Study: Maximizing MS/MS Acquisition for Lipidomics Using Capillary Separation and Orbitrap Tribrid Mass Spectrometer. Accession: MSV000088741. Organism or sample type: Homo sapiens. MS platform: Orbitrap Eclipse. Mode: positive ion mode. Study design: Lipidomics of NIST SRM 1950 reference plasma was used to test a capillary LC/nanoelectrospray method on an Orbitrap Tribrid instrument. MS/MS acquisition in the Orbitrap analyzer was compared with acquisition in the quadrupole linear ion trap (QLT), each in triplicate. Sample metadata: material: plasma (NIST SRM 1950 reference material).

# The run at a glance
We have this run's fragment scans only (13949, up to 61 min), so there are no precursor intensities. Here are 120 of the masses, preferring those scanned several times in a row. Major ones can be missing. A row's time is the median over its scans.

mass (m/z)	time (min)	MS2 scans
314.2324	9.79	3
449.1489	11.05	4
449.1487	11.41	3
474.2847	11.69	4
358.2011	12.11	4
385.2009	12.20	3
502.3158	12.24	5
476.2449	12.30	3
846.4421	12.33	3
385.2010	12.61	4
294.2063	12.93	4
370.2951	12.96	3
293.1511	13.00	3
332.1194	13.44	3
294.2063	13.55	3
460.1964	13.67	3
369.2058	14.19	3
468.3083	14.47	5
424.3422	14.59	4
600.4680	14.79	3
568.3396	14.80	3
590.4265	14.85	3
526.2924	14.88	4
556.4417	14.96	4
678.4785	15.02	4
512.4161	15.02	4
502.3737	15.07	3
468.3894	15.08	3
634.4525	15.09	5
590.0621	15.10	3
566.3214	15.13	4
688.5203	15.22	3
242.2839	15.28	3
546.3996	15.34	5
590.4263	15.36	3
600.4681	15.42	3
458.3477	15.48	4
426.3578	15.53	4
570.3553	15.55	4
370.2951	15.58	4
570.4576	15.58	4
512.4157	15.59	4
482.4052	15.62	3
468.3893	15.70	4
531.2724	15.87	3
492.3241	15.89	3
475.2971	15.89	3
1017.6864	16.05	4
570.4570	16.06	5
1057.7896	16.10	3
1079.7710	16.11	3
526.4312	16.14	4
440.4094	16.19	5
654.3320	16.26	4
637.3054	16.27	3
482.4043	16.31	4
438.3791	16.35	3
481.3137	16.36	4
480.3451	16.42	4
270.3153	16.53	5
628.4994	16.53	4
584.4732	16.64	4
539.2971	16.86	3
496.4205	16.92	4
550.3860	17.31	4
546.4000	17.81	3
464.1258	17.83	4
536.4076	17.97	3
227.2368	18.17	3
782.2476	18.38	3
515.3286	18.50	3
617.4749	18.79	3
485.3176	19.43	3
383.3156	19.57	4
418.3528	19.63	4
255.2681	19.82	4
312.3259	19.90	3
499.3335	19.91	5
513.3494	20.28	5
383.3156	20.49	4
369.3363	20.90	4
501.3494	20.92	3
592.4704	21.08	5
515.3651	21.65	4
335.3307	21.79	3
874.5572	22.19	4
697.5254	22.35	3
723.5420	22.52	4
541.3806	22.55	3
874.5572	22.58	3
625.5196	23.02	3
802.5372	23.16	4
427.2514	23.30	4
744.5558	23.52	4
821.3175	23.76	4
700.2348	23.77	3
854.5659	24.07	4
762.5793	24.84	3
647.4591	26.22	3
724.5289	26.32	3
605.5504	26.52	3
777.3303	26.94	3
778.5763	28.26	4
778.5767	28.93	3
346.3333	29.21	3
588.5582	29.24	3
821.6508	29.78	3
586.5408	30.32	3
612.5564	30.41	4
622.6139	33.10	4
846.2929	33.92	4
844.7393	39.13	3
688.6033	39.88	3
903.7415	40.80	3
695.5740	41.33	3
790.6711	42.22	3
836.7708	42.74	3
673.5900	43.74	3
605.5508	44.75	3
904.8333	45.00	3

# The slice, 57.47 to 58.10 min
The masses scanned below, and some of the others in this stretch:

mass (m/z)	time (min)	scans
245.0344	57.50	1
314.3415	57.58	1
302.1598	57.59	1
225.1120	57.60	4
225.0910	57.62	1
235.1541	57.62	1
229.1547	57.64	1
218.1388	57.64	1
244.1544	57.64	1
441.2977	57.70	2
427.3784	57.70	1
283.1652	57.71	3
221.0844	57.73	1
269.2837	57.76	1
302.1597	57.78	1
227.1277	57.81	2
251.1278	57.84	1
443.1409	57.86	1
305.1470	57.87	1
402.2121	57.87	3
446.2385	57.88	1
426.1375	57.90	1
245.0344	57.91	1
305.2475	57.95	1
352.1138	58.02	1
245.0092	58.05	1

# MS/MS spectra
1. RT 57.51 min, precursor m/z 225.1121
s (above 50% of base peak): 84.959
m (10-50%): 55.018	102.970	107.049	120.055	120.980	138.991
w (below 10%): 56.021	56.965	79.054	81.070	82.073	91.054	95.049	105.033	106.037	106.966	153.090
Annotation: Ion formula C12H17O4+; adduct and structure open. A better scan would help confirm this. Some main peaks are unassigned, so the spectrum may be mixed.

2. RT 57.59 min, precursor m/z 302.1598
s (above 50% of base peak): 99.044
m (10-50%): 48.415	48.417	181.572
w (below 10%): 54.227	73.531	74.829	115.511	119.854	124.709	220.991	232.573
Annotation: Ion formula C14H24NO6+; adduct and structure open. (p = 0.94).
Annotated peaks: 99.044 C5H7O2+

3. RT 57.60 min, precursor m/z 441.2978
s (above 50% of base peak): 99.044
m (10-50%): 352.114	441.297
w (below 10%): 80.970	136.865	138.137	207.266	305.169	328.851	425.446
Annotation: Tentatively Maxacalcitol, C=C1C(=CC=C2CCCC3(C)C2CCC3C(C)OCCC(C)(C)O)CC(O)CC1O (C26H42O4, [M+Na]+). (p = 0.64).
Structure candidates for C26H42O4 [M+Na]+, most likely first: 64% Maxacalcitol, C=C1C(=CC=C2CCCC3(C)C2CCC3C(C)OCCC(C)(C)O)CC(O)CC1O; 36% other
Annotated peaks: 99.044 C5H7O2+; 441.297 C26H42NaO4+ precursor

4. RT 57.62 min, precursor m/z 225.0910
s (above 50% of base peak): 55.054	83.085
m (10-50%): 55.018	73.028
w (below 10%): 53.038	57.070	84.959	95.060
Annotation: Formula only (level 4): C15H12O2, [M+H]+.
Annotated peaks: 55.018 C3H3O+ (C12H10O lost); 55.054 C4H7+ (C11H6O2 lost); 73.028 C3H5O2+ (C12H8 lost)

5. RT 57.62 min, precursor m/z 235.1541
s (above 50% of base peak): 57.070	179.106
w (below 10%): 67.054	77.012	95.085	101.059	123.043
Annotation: C11H23O5+; most likely C11H22O5 as [M+H]+. No structure assigned. (p = 0.85).
Annotated peaks: 57.070 C4H9+ (C7H14O5 lost); 95.085 C7H11+; 101.059 C5H9O2+ (C6H14O3 lost); 123.043 C7H7O2+

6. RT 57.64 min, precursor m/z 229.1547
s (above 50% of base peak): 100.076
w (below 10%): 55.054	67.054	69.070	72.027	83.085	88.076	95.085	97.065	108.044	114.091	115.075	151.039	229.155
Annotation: Tentative composition C11H21N2O3+. (p = 0.81).
Annotated peaks: 55.054 C4H7+ (C7H14N2O3 lost); 69.070 C5H9+ (C6H12N2O3 lost); 88.076 C4H10NO+ (C7H11NO2 lost); 100.076 C5H10NO+ (C6H11NO2 lost); 108.044 C6H6NO+; 114.091 C6H12NO+ (C5H9NO2 lost); 115.075 C6H11O2+ (C5H10N2O lost); 229.155 C11H21N2O3+ precursor

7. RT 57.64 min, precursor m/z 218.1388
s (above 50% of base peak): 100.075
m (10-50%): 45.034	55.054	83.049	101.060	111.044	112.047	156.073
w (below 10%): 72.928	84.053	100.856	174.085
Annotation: Ion formula C10H20NO4+; adduct and structure open. (p = 1.00).
Annotated peaks: 45.034 C2H5O+ (C8H15NO3 lost); 55.054 C4H7+ (C6H13NO4 lost); 83.049 C5H7O+ (C5H13NO3 lost); 100.075 C5H10NO+ (C5H10O3 lost); 101.060 C5H9O2+ (C5H11NO2 lost); 111.044 C6H7O2+

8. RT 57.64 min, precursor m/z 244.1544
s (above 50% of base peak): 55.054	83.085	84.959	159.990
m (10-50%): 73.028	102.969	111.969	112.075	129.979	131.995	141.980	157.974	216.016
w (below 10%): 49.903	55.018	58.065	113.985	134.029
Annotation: Tentative composition C12H22NO4+. Some main peaks are unassigned, so the spectrum may be mixed.

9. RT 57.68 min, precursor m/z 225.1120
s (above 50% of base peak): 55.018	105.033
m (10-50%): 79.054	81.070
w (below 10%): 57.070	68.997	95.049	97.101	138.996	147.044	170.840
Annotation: Ion formula C12H17O4+; adduct and structure open. (p = 0.99).
Annotated peaks: 55.018 C3H3O+ (C9H14O3 lost); 57.070 C4H9+ (C8H8O4 lost); 79.054 C6H7+ (C6H10O4 lost); 81.070 C6H9+ (C6H8O4 lost); 105.033 C7H5O+ (C5H12O3 lost); 147.044 C9H7O2+

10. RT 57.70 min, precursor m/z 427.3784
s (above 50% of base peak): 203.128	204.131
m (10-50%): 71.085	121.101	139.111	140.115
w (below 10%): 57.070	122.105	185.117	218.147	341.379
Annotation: C26H51O4+; most likely C26H50O4 as [M+H]+. No structure assigned. (p = 0.99). Likely class: Fatty Acyls.
Annotated peaks: 57.070 C4H9+; 71.085 C5H11+; 121.101 C9H13+; 139.111 C9H15O+; 203.128 C10H19O4+

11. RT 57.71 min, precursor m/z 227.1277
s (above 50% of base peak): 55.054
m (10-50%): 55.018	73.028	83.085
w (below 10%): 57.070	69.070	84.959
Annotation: Ion formula C12H19O4+; adduct and structure open. (p = 1.00).
Annotated peaks: 55.018 C3H3O+ (C9H16O3 lost); 55.054 C4H7+ (C8H12O4 lost); 73.028 C3H5O2+ (C9H14O2 lost); 83.085 C6H11+ (C6H8O4 lost)

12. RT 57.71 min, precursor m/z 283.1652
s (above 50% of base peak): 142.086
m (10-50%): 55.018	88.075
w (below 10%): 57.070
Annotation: Tentative composition C14H23N2O4+. (p = 0.74).
Annotated peaks: 55.018 C3H3O+; 88.075 C4H10NO+ (C10H13NO3 lost); 142.086 C7H12NO2+ (C7H11NO2 lost)

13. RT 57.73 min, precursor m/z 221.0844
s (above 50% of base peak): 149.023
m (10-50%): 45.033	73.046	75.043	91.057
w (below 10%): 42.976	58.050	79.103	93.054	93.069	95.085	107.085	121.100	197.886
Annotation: Small ions: 95.085 C7H11+, 45.033 C2H5O+. Formula: undetermined. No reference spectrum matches.

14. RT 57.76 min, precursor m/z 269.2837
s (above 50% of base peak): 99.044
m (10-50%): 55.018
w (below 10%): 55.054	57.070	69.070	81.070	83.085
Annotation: Tentative composition C18H37O+. Some main peaks are unassigned, so the spectrum may be mixed.

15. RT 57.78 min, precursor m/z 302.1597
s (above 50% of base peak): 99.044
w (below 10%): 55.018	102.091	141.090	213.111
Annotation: Ion formula C14H24NO6+; adduct and structure open. (p = 0.99).
Annotated peaks: 55.018 C3H3O+; 99.044 C5H7O2+; 141.090 C8H13O2+ (C6H11NO4 lost); 213.111 C11H17O4+ (C3H7NO2 lost)

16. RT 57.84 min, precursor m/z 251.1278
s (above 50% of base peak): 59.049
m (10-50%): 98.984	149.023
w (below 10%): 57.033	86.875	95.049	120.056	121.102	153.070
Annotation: C14H19O4+; most likely C14H18O4 as [M+H]+. No structure assigned. (p = 0.94).
Structure candidates for C14H18O4 [M+H]+, most likely first: 28% Dipropyl phthalate, CCCOC(=O)c1ccccc1C(=O)OCCC; 6% CC1COC(c2ccc(C3OCC(C)O3)cc2)O1; 3% ethyl 2-(4-acetylphenoxy)-2-methylpropanoate, CCOC(=O)C(C)(C)Oc1ccc(C(C)=O)cc1; 3% CC(C)(O)C(=O)c1ccc(C(=O)C(C)(C)O)cc1; 60% other
Annotated peaks: 57.033 C3H5O+ (C11H14O3 lost); 59.049 C3H7O+ (C11H12O3 lost); 95.049 C6H7O+ (C8H12O3 lost); 121.102 C9H13+ (C5H6O4 lost); 149.023 C8H5O3+ (C6H14O lost); 153.070 C12H9+

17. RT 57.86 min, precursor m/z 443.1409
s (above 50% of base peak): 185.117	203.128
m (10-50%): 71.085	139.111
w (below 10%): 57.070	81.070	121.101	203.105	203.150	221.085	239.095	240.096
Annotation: Small ions: 139.111 C9H15O+, 121.101 C9H13+, 71.085 C5H11+. Formula: undetermined. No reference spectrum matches.

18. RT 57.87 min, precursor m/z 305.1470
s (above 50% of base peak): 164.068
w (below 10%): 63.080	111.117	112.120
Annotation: Ion formula C14H22N2NaO4+; adduct and structure open. (p = 0.92).
Annotated peaks: 111.117 C8H15+ (C6H7N2NaO4 lost); 164.068 C7H11NNaO2+ (C7H11NO2 lost)

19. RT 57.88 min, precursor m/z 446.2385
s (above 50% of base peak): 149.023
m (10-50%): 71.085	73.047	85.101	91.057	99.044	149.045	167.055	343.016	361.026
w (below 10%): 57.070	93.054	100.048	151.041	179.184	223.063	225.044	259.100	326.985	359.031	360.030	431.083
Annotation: Small ions: 99.044 C5H7O2+, 93.054 C3H9O3+, 85.101 C6H13+, 71.085 C5H11+, 57.070 C4H9+. Formula: undetermined. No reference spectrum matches.

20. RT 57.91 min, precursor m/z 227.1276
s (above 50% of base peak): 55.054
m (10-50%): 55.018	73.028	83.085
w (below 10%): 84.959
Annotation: C12H19O4+; most likely C12H18O4 as [M+H]+. No structure assigned. (p = 0.99).
Structure candidates for C12H18O4 [M+H]+, most likely first: 49% 1,6-Bis(acryloyloxy)hexane, C=CC(=O)OCCCCCCOC(=O)C=C; 7% (3-methyl-5-prop-2-enoyloxypentyl) prop-2-enoate, C=CC(=O)OCCC(C)CCOC(=O)C=C; 4% 2-prop-2-enoyloxyhexyl prop-2-enoate, C=CC(=O)OCC(CCCC)OC(=O)C=C; 4% 5-prop-2-enoyloxyhexyl prop-2-enoate, C=CC(=O)OCCCCC(C)OC(=O)C=C; 36% other
Annotated peaks: 55.018 C3H3O+ (C9H16O3 lost); 55.054 C4H7+ (C8H12O4 lost); 73.028 C3H5O2+ (C9H14O2 lost); 83.085 C6H11+ (C6H8O4 lost)

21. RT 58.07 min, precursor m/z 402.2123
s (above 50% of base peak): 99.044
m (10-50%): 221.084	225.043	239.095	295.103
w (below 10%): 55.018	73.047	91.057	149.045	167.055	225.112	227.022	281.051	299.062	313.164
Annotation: Likely siloxane background ion. (p = 0.95)

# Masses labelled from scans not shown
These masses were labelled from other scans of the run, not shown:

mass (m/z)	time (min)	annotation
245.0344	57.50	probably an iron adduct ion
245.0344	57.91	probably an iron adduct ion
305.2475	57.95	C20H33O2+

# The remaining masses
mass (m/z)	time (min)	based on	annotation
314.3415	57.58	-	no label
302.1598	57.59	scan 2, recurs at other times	C14H24NO6+ (perhaps background, or a peak's tail)
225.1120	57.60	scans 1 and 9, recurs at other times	probably C12H17O4+ (the spectrum may be mixed) (perhaps background, or a peak's tail)
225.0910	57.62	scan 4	probably C15H12O2 [M+H]+
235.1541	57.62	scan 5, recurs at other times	probably C11H22O5 [M+H]+ (perhaps background, or a peak's tail)
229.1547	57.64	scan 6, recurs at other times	tentatively C11H21N2O3+ (perhaps background, or a peak's tail)
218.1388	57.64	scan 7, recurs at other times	C10H20NO4+ (perhaps background, or a peak's tail)
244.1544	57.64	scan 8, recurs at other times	tentatively C12H22NO4+ (the spectrum may be mixed) (perhaps background, or a peak's tail)
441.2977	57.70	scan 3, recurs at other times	tentatively Maxacalcitol, C26H42O4 [M+Na]+ (perhaps background, or a peak's tail)
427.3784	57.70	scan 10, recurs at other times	probably C26H50O4 [M+H]+ (perhaps background, or a peak's tail)
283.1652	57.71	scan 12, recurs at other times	tentatively C14H23N2O4+ (perhaps background, or a peak's tail)
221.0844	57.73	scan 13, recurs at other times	no label (perhaps background, or a peak's tail)
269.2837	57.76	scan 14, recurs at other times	tentatively C18H37O+ (the spectrum may be mixed) (perhaps background, or a peak's tail)
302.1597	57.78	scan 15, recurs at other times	C14H24NO6+ (perhaps background, or a peak's tail)
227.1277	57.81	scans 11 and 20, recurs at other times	probably C12H18O4 [M+H]+ (perhaps background, or a peak's tail)
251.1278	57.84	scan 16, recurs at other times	probably C14H18O4 [M+H]+ (perhaps background, or a peak's tail)
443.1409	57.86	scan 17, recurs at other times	no label (perhaps background, or a peak's tail)
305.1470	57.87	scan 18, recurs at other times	C14H22N2NaO4+ (perhaps background, or a peak's tail)
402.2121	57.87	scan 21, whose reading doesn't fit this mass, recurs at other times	no label (perhaps background, or a peak's tail)
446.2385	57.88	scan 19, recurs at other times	no label (perhaps background, or a peak's tail)
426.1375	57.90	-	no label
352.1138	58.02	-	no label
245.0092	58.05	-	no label